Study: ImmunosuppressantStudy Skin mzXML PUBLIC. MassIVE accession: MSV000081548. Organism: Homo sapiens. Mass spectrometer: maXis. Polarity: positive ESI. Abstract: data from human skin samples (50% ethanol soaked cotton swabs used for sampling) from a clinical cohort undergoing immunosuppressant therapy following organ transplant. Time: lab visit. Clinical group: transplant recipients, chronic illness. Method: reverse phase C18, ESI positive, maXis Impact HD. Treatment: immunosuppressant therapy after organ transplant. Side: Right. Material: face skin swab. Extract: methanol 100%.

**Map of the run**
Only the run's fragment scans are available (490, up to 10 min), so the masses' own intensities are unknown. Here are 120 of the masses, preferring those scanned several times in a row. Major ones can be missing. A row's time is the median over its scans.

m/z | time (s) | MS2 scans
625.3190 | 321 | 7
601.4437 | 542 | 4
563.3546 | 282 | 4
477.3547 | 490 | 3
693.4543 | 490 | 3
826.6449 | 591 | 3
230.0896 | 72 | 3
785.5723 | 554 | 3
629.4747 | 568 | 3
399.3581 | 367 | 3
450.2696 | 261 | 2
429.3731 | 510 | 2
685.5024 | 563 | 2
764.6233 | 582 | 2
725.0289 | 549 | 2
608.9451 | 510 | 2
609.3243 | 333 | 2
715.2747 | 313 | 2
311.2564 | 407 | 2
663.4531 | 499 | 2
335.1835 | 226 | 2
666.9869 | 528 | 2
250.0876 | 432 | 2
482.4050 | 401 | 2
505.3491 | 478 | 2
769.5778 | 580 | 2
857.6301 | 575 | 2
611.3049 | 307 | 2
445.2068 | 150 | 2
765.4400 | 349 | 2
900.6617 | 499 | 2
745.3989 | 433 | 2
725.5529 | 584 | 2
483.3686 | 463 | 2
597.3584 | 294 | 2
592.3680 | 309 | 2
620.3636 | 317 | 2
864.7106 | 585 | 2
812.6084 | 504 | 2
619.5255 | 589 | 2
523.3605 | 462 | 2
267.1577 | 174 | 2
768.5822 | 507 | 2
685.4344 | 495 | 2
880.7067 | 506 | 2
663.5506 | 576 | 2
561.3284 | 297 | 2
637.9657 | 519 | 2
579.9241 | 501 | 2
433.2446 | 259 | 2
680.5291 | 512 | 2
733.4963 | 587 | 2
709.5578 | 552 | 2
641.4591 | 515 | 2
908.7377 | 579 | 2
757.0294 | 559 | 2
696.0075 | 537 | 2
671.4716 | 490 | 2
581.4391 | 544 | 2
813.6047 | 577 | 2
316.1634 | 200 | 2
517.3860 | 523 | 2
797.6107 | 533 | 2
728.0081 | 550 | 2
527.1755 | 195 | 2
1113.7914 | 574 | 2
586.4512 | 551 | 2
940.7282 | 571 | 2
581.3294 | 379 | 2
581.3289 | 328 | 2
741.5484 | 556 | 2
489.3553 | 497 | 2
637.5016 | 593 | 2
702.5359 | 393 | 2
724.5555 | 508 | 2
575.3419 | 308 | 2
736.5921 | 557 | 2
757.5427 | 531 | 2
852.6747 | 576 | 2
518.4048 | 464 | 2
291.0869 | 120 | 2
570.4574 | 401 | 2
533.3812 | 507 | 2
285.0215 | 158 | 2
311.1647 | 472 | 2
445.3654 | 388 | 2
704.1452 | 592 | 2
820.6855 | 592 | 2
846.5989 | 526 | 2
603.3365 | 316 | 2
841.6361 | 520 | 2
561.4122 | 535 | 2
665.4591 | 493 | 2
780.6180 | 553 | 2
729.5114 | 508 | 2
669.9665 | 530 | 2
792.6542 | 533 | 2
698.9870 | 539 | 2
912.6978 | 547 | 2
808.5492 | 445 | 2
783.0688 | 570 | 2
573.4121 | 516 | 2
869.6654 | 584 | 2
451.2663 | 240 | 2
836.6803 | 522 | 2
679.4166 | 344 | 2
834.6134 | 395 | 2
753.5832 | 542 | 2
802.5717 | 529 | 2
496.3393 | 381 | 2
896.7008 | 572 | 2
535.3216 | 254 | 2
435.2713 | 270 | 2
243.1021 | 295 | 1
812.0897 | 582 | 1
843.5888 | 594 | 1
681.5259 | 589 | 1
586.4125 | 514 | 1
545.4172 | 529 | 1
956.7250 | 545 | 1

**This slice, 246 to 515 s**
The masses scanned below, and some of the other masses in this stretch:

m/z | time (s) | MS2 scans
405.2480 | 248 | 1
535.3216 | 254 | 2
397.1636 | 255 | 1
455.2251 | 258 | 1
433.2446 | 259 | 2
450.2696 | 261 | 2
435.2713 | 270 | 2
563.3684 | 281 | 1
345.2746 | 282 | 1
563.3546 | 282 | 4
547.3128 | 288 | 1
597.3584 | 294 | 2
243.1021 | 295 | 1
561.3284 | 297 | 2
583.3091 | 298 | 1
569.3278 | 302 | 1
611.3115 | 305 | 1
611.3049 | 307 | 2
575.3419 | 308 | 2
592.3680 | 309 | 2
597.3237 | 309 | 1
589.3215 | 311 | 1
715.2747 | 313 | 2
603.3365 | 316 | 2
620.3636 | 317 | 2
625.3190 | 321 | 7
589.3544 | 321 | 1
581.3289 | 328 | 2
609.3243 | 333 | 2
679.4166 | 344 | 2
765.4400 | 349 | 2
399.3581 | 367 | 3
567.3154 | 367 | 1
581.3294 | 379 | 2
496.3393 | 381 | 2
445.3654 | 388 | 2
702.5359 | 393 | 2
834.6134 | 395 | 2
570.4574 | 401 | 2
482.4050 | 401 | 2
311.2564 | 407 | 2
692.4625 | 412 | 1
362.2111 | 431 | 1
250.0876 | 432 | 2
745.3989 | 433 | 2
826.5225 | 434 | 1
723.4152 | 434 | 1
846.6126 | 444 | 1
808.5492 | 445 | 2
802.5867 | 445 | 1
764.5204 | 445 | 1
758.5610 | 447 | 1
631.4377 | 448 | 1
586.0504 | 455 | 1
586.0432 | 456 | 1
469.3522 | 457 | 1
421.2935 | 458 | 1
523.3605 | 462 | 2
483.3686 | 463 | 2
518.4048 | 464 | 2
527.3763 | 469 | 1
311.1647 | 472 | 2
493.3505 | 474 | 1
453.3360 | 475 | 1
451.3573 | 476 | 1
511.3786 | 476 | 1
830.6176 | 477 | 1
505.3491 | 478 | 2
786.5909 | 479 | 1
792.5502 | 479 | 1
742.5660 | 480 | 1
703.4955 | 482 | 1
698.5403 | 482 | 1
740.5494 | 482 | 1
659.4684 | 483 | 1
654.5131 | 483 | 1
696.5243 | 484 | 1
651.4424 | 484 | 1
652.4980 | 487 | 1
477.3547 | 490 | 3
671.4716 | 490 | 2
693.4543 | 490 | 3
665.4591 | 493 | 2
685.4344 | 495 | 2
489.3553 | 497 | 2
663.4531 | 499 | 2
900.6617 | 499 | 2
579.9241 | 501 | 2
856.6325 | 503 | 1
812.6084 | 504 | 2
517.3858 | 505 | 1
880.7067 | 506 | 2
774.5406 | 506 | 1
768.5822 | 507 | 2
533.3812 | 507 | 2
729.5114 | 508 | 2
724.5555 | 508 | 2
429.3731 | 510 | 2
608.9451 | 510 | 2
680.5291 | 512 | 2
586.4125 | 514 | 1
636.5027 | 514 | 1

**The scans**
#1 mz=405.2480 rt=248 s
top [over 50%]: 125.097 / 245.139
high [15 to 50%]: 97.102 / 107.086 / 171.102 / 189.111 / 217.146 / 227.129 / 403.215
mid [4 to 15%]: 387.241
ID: Tentative composition C20H37O8+. Confidence 0.69.
Annotated peaks: m/z 97.102 C7H13+ | m/z 107.086 C8H11+ | m/z 125.097 C8H13O+ | m/z 171.102 C9H15O3+ | m/z 189.111 C9H17O4+ | m/z 227.129 C12H19O4+ | m/z 245.139 C12H21O5+

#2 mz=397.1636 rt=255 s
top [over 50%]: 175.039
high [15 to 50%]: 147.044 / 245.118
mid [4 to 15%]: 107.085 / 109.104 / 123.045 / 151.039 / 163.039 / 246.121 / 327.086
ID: Tentative composition C23H25O6+. This scan alone may not settle the call. Confidence 0.72.
Annotated peaks: m/z 107.085 C8H11+ | m/z 147.044 C9H7O2+ | m/z 151.039 C8H7O3+ | m/z 163.039 C9H7O3+ | m/z 175.039 C10H7O3+ | m/z 245.118 C15H17O3+ | m/z 327.086 C18H15O6+ (C5H10 lost)

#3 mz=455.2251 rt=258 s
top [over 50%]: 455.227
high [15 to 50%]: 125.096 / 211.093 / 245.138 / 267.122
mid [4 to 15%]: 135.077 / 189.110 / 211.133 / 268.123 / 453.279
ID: Tentative composition C21H36NaO9+. This scan alone may not settle the call. Confidence 0.81.
Annotated peaks: m/z 125.096 C8H13O+ | m/z 135.077 C7H12NaO+ | m/z 211.093 C9H16NaO4+ | m/z 211.133 C12H19O3+ | m/z 455.227 precursor

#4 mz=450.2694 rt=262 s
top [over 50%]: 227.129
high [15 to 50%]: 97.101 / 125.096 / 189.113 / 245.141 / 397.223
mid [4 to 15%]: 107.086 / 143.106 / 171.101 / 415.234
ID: Ion formula C21H40NO9+; adduct and structure open. Confidence 1.00. Class: Glycerolipids.
Annotated peaks: m/z 97.101 C7H13+ | m/z 107.086 C8H11+ | m/z 125.096 C8H13O+ | m/z 143.106 C8H15O2+ | m/z 171.101 C9H15O3+ | m/z 189.113 C9H17O4+ | m/z 227.129 C12H19O4+ | m/z 245.141 C15H19NO2+• | m/z 397.223 C21H33O7+ (2 H2O + NH3 lost) | m/z 415.234 C21H35O8+ (H2O + NH3 lost)

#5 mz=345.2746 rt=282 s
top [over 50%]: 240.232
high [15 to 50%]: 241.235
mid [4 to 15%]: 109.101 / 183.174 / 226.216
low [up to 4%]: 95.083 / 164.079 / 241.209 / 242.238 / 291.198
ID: Tentative composition C18H37N2O4+. Confidence 0.52.
Annotated peaks: m/z 109.101 C8H13+ | m/z 183.174 C12H23O+ | m/z 226.216 C14H28NO+ | m/z 240.232 C15H30NO+

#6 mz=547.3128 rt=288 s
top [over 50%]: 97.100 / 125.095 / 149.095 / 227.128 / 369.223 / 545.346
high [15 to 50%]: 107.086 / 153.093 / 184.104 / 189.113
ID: Tentative composition C27H47O11+. This scan alone may not settle the call.

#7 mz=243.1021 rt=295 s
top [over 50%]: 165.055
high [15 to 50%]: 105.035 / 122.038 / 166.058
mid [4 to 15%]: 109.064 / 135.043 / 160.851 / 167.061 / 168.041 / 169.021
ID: C15H15O3+; most likely C15H14O3 as [M+H]+. No structure assigned. This scan alone may not settle the call. Confidence 0.87.
Annotated peaks: m/z 109.064 C7H9O+ | m/z 135.043 C8H7O2+ | m/z 165.055 C9H9O3+ (C6H6 lost)

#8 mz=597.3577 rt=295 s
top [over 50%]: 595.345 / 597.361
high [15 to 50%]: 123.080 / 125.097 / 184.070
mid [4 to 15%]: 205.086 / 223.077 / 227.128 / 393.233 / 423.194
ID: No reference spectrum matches. No formula scored well. Small ions: 125.097 C8H13O+.

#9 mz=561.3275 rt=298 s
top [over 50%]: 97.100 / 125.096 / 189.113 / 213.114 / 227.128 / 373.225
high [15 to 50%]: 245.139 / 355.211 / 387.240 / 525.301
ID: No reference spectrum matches. No formula scored well.

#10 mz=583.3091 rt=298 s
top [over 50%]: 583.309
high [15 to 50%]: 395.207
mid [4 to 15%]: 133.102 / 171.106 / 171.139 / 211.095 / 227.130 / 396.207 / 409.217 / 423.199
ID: Ion formula C28H48NaO11+; adduct and structure open. This scan alone may not settle the call.

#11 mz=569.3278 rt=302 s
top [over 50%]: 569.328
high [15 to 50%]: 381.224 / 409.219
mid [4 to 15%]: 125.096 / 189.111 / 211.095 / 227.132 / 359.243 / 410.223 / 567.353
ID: C28H50NaO10+; most likely C28H50O10 as [M+Na]+. No structure assigned. This ion alone may not settle the call. Confidence 0.79.
Annotated peaks: m/z 125.096 C8H13O+ | m/z 189.111 C9H17O4+ | m/z 211.095 C9H16NaO4+ | m/z 381.224 C19H34NaO6+ | m/z 409.219 C20H34NaO7+ | m/z 569.328 precursor

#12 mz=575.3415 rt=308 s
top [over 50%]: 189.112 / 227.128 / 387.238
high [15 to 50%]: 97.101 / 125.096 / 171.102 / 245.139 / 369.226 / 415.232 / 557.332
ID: Tentative composition C29H51O11+.
Annotated peaks: m/z 97.101 C7H13+ | m/z 125.096 C8H13O+ | m/z 171.102 C9H15O3+ | m/z 189.112 C9H17O4+ | m/z 227.128 C12H19O4+ | m/z 245.139 C12H21O5+ | m/z 369.226 C20H33O6+ | m/z 387.238 C20H35O7+ | m/z 415.232 C21H35O8+ | m/z 557.332 C29H49O10+ (H2O lost)

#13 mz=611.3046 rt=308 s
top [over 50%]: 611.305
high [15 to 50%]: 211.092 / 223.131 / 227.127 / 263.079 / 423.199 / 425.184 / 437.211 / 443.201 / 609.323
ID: Ion formula C29H48NaO12+; adduct and structure open. This scan alone may not settle the call.

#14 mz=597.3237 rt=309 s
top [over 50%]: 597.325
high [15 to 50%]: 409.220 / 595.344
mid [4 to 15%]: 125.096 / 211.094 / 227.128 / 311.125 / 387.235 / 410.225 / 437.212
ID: Tentative composition C29H50NaO11+.
Annotated peaks: m/z 125.096 C8H13O+ | m/z 211.094 C9H16NaO4+ | m/z 227.128 C12H19O4+ | m/z 387.235 C18H36NaO7+ | m/z 437.212 C21H34NaO8+ | m/z 597.325 precursor

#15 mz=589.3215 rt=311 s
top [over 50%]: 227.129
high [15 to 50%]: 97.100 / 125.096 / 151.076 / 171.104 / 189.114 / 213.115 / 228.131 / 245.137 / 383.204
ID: Tentative composition C29H49O12+. This ion alone may not settle the call.

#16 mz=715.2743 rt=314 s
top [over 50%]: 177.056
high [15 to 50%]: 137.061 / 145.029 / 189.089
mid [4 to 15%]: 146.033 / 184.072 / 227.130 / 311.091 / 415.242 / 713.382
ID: C40H43O12+; most likely C40H42O12 as [M+H]+. No structure assigned. Confidence 0.74.
Annotated peaks: m/z 145.029 C9H5O2+ | m/z 177.056 C10H9O3+ | m/z 311.091 C18H15O5+ | m/z 415.242 C32H31+

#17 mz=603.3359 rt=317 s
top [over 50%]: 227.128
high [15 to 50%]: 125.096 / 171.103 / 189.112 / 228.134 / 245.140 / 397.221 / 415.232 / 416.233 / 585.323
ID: Tentative composition C30H51O12+.
Annotated peaks: m/z 125.096 C8H13O+ | m/z 171.103 C9H15O3+ | m/z 189.112 C9H17O4+ | m/z 227.128 C12H19O4+ | m/z 397.221 C21H33O7+ | m/z 415.232 C21H35O8+

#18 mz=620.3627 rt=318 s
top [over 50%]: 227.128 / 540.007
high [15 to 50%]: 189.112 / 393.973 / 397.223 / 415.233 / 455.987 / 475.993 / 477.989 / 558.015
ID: Ion formula C30H54NO12+; adduct and structure open. This scan alone may not settle the call. Much of the strong signal is not assigned to this ion.

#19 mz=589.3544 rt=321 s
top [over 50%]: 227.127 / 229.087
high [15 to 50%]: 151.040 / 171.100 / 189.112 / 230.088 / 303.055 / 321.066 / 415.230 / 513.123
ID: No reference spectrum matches. No formula scored well.

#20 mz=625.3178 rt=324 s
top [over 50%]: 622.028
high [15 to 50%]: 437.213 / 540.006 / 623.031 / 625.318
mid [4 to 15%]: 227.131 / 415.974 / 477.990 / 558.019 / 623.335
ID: Ion formula C30H50NaO12+; adduct and structure open. This ion alone may not settle the call. Much of the strong signal is not assigned to this ion.

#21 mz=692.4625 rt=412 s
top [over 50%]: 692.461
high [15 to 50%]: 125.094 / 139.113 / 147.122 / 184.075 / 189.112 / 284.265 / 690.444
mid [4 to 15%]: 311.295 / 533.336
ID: The ion is best explained as C39H67NO7P+.
Annotated peaks: m/z 139.113 C9H15O+ | m/z 184.075 C12H10NO+ | m/z 189.112 C9H17O4+ | m/z 311.295 C20H39O2+ | m/z 533.336 C31H50O5P+ | m/z 692.461 precursor

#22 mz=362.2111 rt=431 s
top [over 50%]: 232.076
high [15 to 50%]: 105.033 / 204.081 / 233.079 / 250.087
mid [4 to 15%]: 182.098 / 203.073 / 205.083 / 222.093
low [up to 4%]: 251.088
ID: Neutral formula C24H27NO2 ([M+H]+); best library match Octocrylene, SMILES CCCCC(CC)COC(=O)C(C#N)=C(c1ccccc1)c1ccccc1. Belongs to Benzenoids > Benzene and substituted derivatives.
Annotated peaks: m/z 105.033 C7H5O+ | m/z 204.081 C15H10N+ | m/z 232.076 C16H10NO+ | m/z 250.087 C16H12NO2+

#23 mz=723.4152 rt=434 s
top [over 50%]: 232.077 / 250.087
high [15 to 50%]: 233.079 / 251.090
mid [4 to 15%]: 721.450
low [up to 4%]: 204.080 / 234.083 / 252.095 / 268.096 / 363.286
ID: Elutes with scan 22, and together they fit one molecule, C24H27NO2, as [M+H]+ there and [2M+H]+ here. So this ion is probably C48H55N2O4+.
Annotated peaks: m/z 232.077 C16H10NO+ | m/z 250.087 C16H12NO2+

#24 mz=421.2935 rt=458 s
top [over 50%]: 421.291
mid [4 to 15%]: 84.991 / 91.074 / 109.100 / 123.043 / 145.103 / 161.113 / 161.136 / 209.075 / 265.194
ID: Tentative composition C23H42NaO5+. This ion alone may not settle the call.

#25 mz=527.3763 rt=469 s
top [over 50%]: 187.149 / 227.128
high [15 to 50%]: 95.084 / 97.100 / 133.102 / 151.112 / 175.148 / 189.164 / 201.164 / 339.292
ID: Tentative composition C33H51O5+. This scan alone may not settle the call. Confidence 0.72.
Annotated peaks: m/z 133.102 C10H13+ | m/z 151.112 C10H15O+ | m/z 175.148 C13H19+ | m/z 187.149 C14H19+ | m/z 189.164 C14H21+ | m/z 201.164 C15H21+ | m/z 227.128 C12H19O4+

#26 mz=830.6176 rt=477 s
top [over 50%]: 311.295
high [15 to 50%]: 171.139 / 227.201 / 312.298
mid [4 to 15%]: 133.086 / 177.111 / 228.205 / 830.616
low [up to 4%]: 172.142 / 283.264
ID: C42H88NO14+; most likely C42H84O14 as [M+NH4]+. No structure assigned. Confidence 0.94.
Ranked candidates for C42H84O14 [M+NH4]+: CCCCCCCCCCCCCCCCCC(=O)OCCOCCOCCOCCOCCOCCOCCOCCOCCOCCOCCOCCO (0.49) | CC(CCC(C(=O)OCCOCCOCCOCCOCCOCCOCCOCCOCCOCCOCCOCCO)C(C)CC(C)(C)C)CC(C)(C)C (0.03) | not listed (0.48)
Annotated peaks: m/z 133.086 C6H13O3+ | m/z 171.139 C10H19O2+ | m/z 177.111 C8H17O4+ | m/z 227.201 C14H27O2+ | m/z 311.295 C20H39O2+ | m/z 830.616 precursor

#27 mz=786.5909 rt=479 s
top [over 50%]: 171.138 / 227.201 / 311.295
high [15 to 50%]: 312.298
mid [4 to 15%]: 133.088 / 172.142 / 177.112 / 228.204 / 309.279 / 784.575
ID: C40H84NO13+; most likely C40H80O13 as [M+NH4]+. No structure assigned. Confidence 0.95.
Ranked candidates for C40H80O13 [M+NH4]+: CCCCCCCCCCCCCCCCCC(=O)OCCOCCOCCOCCOCCOCCOCCOCCOCCOCCOCCO (0.50) | CC(C)CCCCCCCCCCCCCCC(=O)OCCOCCOCCOCCOCCOCCOCCOCCOCCOCCOCCO (in silico) (0.03) | not listed (0.47)
Annotated peaks: m/z 171.138 C10H19O2+ | m/z 177.112 C8H17O4+ | m/z 227.201 C14H27O2+ | m/z 311.295 C20H39O2+

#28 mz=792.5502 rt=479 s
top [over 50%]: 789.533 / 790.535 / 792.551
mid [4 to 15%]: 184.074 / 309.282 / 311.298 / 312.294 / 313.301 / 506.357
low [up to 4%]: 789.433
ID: Tentative composition C45H79NO8P+. This scan alone may not settle the call.

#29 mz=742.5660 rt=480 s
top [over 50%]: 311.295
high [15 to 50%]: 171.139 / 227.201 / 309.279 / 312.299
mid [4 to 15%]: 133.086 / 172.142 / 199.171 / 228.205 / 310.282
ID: [M+NH4]+ of C38H76O12; a weak lead is CCCCCCCCCCCCCCCCCC(=O)OCCOCCOCCOCCOCCOCCOCCOCCOCCOCCO or something close to it. Confidence 0.50.
Annotated peaks: m/z 133.086 C6H13O3+ | m/z 171.139 C10H19O2+ | m/z 227.201 C14H27O2+ | m/z 311.295 C20H39O2+

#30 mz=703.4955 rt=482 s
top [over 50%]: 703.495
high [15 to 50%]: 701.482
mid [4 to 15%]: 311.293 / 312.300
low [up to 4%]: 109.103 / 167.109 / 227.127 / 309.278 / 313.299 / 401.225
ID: Tentative composition C36H72NaO11+.

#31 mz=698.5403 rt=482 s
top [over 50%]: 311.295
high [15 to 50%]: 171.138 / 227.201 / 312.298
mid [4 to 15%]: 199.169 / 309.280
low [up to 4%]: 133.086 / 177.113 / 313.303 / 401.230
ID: C36H76NO11+; most likely C36H72O11 as [M+NH4]+. No structure assigned. Confidence 0.96. Class: Fatty Acyls.
Ranked candidates for C36H72O11 [M+NH4]+: CCCCCCCCCCCCCCCCCC(=O)OCCOCCOCCOCCOCCOCCOCCOCCOCCO (0.48) | not listed (0.52)
Annotated peaks: m/z 171.138 C10H19O2+ | m/z 199.169 C12H23O2+ | m/z 227.201 C14H27O2+ | m/z 311.295 C20H39O2+

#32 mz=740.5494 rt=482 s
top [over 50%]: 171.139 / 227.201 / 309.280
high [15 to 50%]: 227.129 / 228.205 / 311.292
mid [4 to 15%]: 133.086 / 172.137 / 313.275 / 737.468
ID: Tentative composition C38H78NO12+. Confidence 0.54.
Ranked candidates for C38H74O12 [M+NH4]+: CCCCCCCCCCCC(=O)OCCOCCOCCOCCOCCOCCOCCOCCOCCOC(=O)CCCCCCC (0.04) | CCCCCCCCC=CCCCCCCCC(=O)OCCOCCOCCOCCOCCOCCOCCOCCOCCOCCO (in silico) (0.04) | CCCCCCCCCCCC(=O)OCCOCCOCCOCCOCCOCCOCCOCCOCCOC(=O)C(CC)CCCC (0.03) | not listed (0.89)
Annotated peaks: m/z 133.086 C6H13O3+ | m/z 171.139 C10H19O2+ | m/z 227.129 C15H17NO+• | m/z 227.201 C14H27O2+ | m/z 313.275 C19H37O3+

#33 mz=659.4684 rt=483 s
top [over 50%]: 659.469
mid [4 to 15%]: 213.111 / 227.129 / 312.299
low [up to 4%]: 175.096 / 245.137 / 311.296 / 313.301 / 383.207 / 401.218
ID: Tentative composition C34H68NaO10+. This ion alone may not settle the call. Confidence 0.64.
Annotated peaks: m/z 175.096 C8H15O4+ | m/z 227.129 C12H19O4+ | m/z 311.296 C20H39O2+

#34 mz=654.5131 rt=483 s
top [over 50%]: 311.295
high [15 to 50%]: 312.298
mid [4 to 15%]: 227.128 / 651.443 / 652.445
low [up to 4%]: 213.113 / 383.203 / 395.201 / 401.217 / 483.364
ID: [M+NH4]+ of C34H68O10; a weak lead is CCCCCCCCCCCCCCCCCC(=O)OCCOCCOCCOCCOCCOCCOCCOCCO or something close to it. Confidence 0.53. Class: Fatty Acyls.
Annotated peaks: m/z 227.128 C12H19O4+ | m/z 311.295 C20H39O2+

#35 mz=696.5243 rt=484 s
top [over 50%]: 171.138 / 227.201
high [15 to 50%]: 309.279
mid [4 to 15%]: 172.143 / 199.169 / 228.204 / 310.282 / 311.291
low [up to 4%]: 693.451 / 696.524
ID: [M+NH4]+ of C36H70O11; a weak lead is CCCCCCCCCCCC(=O)OCCOCCOCCOCCOCCOCCOCCOCCOC(=O)CCCCCCC or something close to it. Confidence 0.57.
Annotated peaks: m/z 171.138 C10H19O2+ | m/z 199.169 C12H23O2+ | m/z 227.201 C14H27O2+ | m/z 696.524 precursor

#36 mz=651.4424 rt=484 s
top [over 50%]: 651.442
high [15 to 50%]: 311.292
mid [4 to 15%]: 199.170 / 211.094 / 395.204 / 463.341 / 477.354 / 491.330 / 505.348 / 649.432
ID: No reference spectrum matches. No formula scored well.

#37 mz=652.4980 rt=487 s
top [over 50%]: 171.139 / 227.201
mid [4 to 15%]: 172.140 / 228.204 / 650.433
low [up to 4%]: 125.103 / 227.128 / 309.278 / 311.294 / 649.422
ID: C34H70NO10+; most likely C34H66O10 as [M+NH4]+. No structure assigned. Confidence 0.93.
Ranked candidates for C34H66O10 [M+NH4]+: CCCCCCCCCCCC(=O)OCCOCCOCCOCCOCCOCCOCCOC(=O)CCCCCCC (0.53) | CCCCCCCCCCCC(=O)OCCOCCOCCOCCOCCOCCOCCOC(=O)C(CC)CCCC (0.21) | not listed (0.26)
Annotated peaks: m/z 171.139 C10H19O2+ | m/z 227.201 C14H27O2+

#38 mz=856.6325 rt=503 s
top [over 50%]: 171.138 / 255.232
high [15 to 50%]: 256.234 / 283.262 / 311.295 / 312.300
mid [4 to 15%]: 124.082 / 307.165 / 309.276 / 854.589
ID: C44H90NO14+; most likely C44H86O14 as [M+NH4]+. No structure assigned. This scan alone may not settle the call. Confidence 0.92.
Ranked candidates for C44H86O14 [M+NH4]+: CCCCCCCCCCCC(=O)OCCOCCOCCOCCOCCOCCOCCOCCOCCOCCOCCOC(=O)CCCCCCCCC (0.22) | CCCCCCCCCCCCCC(=O)OCCOCCOCCOCCOCCOCCOCCOCCOCCOCCOCCOC(=O)CCCCCCC (in silico) (0.15) | not listed (0.63)
Annotated peaks: m/z 171.138 C10H19O2+ | m/z 255.232 C16H31O2+ | m/z 283.262 C18H35O2+ | m/z 311.295 C20H39O2+

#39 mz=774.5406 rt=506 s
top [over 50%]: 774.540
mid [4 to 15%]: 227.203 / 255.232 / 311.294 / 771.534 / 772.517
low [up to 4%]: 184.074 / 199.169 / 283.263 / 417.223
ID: Formula only (level 4): ion C45H77NO7P+; adduct uncertain.
Annotated peaks: m/z 184.074 C5H15NO4P+ | m/z 199.169 C12H23O2+ | m/z 255.232 C16H31O2+ | m/z 283.263 C18H35O2+ | m/z 311.294 C20H39O2+ | m/z 417.223 C31H29O+ | m/z 774.540 precursor

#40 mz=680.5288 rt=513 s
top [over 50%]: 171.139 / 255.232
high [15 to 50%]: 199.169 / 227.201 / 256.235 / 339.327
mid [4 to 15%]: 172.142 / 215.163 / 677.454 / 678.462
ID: C36H74NO10+; most likely C36H70O10 as [M+NH4]+. No structure assigned. Confidence 0.93.
Ranked candidates for C36H70O10 [M+NH4]+: CCCCCCCCCCCCCC(=O)OCCOCCOCCOCCOCCOCCOCCOC(=O)CCCCCCC (in silico) (0.20) | not listed (0.80)
Annotated peaks: m/z 171.139 C10H19O2+ | m/z 199.169 C12H23O2+ | m/z 227.201 C14H27O2+ | m/z 255.232 C16H31O2+ | m/z 339.327 C22H43O2+

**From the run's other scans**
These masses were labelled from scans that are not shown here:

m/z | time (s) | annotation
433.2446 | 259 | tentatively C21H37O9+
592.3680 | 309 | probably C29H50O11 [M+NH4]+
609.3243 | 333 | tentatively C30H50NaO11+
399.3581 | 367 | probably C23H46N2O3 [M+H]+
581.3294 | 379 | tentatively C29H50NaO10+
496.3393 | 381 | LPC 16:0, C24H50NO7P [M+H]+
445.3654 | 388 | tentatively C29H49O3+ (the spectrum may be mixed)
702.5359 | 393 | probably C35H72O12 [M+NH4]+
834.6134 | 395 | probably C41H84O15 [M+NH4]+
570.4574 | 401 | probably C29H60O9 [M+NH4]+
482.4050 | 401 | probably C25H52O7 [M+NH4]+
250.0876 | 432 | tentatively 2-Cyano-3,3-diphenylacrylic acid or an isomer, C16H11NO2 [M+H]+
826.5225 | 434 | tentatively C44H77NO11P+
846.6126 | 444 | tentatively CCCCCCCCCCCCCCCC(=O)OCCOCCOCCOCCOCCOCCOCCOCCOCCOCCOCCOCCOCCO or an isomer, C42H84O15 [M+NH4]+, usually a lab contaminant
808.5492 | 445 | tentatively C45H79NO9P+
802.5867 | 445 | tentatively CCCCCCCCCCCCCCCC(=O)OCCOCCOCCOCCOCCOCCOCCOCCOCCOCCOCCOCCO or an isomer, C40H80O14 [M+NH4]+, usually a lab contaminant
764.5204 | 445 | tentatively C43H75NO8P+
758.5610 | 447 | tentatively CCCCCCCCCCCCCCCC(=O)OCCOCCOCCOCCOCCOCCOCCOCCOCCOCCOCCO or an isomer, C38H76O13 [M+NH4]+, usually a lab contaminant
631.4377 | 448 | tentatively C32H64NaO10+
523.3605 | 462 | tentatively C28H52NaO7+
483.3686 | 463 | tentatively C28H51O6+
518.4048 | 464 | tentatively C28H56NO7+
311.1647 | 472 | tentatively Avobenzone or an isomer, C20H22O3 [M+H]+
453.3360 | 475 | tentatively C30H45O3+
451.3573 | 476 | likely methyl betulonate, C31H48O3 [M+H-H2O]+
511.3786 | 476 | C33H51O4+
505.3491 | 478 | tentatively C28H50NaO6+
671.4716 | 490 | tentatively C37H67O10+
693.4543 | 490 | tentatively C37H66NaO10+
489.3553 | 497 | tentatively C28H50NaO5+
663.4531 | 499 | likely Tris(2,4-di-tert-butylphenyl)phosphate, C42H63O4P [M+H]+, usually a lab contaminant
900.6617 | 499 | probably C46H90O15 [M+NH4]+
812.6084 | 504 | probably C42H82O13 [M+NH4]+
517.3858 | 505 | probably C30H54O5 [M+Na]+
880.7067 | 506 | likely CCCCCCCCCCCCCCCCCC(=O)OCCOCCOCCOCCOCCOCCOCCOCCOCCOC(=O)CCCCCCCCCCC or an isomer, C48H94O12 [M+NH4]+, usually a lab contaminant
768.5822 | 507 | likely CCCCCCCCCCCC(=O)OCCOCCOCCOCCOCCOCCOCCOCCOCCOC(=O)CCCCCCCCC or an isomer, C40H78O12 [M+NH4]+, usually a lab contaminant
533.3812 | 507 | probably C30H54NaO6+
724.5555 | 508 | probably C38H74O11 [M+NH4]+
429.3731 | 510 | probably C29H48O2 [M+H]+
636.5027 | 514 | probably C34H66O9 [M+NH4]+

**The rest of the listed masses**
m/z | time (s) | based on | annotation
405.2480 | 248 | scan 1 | tentatively C20H37O8+
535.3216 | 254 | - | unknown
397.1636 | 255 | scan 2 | tentatively C23H25O6+
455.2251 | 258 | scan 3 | tentatively C21H36NaO9+
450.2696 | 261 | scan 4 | C21H40NO9+
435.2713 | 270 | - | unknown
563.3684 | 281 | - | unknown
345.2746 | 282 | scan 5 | tentatively C18H37N2O4+
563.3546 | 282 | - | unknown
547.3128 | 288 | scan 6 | tentatively C27H47O11+
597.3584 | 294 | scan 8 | unknown
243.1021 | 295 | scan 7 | probably C15H14O3 [M+H]+
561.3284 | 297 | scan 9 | unknown
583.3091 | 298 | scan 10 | probably C28H48NaO11+
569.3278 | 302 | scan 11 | probably C28H50O10 [M+Na]+
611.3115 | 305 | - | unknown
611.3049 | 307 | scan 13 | probably C29H48NaO12+
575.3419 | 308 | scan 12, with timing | probably [M+H]+ of the molecule that gives 592.3680 (C29H50O11)
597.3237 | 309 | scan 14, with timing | probably [M+Na]+ of the molecule that gives 592.3680 (C29H50O11)
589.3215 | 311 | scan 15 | tentatively C29H49O12+
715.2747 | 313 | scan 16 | probably C40H42O12 [M+H]+
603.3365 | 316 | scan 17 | tentatively C30H51O12+
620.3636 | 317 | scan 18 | probably C30H54NO12+ (the spectrum may be mixed)
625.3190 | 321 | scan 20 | probably C30H50NaO12+ (the spectrum may be mixed)
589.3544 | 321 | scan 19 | unknown
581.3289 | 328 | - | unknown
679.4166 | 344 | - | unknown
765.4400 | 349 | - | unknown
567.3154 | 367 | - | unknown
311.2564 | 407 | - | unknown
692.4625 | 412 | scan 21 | C39H67NO7P+
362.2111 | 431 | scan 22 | putatively Octocrylene, C24H27NO2 [M+H]+, usually a lab contaminant
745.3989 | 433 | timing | probably [2M+Na]+ of the molecule that gives 362.2111 (putatively Octocrylene), usually a lab contaminant
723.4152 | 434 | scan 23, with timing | probably [2M+H]+ of the molecule that gives 362.2111 (putatively Octocrylene), usually a lab contaminant
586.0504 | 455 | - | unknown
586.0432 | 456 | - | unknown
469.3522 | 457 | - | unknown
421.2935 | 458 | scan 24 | tentatively C23H42NaO5+
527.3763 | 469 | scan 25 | tentatively C33H51O5+
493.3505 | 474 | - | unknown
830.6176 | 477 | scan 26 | probably C42H84O14 [M+NH4]+
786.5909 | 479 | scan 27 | probably C40H80O13 [M+NH4]+
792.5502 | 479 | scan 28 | tentatively C45H79NO8P+
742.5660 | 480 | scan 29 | tentatively CCCCCCCCCCCCCCCCCC(=O)OCCOCCOCCOCCOCCOCCOCCOCCOCCOCCO or an isomer, C38H76O12 [M+NH4]+, usually a lab contaminant
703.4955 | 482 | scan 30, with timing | probably [M+Na]+ of the molecule that gives 698.5403 (C36H72O11)
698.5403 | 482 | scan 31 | probably C36H72O11 [M+NH4]+
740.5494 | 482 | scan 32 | tentatively C38H78NO12+
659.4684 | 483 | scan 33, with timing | probably [M+Na]+ of the molecule that gives 654.5131 (C34H68O10), usually a lab contaminant
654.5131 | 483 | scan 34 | tentatively CCCCCCCCCCCCCCCCCC(=O)OCCOCCOCCOCCOCCOCCOCCOCCO or an isomer, C34H68O10 [M+NH4]+, usually a lab contaminant
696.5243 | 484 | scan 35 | tentatively CCCCCCCCCCCC(=O)OCCOCCOCCOCCOCCOCCOCCOCCOC(=O)CCCCCCC or an isomer, C36H70O11 [M+NH4]+, usually a lab contaminant
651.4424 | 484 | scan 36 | unknown
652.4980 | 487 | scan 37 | probably C34H66O10 [M+NH4]+
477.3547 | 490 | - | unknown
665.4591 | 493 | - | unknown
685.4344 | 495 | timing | probably [M+Na]+ of the molecule that gives 663.4531 (likely Tris(2,4-di-tert-butylphenyl)phosphate), usually a lab contaminant
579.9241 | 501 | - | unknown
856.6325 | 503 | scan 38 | probably C44H86O14 [M+NH4]+
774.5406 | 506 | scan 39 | C45H77NO7P+
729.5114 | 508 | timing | probably [M+Na]+ of the molecule that gives 724.5555 (C38H74O11)
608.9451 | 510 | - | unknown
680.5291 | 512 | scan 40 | probably C36H70O10 [M+NH4]+
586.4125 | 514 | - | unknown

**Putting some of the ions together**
- At 309 s, 3 masses probably come from one molecule, C29H50O11: 592.3680 [M+NH4]+, 575.3419 [M+H]+ and 597.3237 [M+Na]+.
- At 431 s, 3 masses probably come from one molecule, putatively Octocrylene (C24H27NO2), usually a lab contaminant: 362.2111 [M+H]+, 723.4152 [2M+H]+ and 745.3989 [2M+Na]+.
- At 482 s, 2 masses probably come from one molecule, C36H72O11: 698.5403 [M+NH4]+ and 703.4955 [M+Na]+.
- At 483 s, 2 masses probably come from one molecule, tentatively CCCCCCCCCCCCCCCCCC(=O)OCCOCCOCCOCCOCCOCCOCCOCCO or an isomer (C34H68O10), usually a lab contaminant: 654.5131 [M+NH4]+ and 659.4684 [M+Na]+.
- At 499 s, 2 masses probably come from one molecule, likely Tris(2,4-di-tert-butylphenyl)phosphate (C42H63O4P), usually a lab contaminant: 663.4531 [M+H]+ and 685.4344 [M+Na]+.
- At 508 s, 2 masses probably come from one molecule, C38H74O11: 724.5555 [M+NH4]+ and 729.5114 [M+Na]+.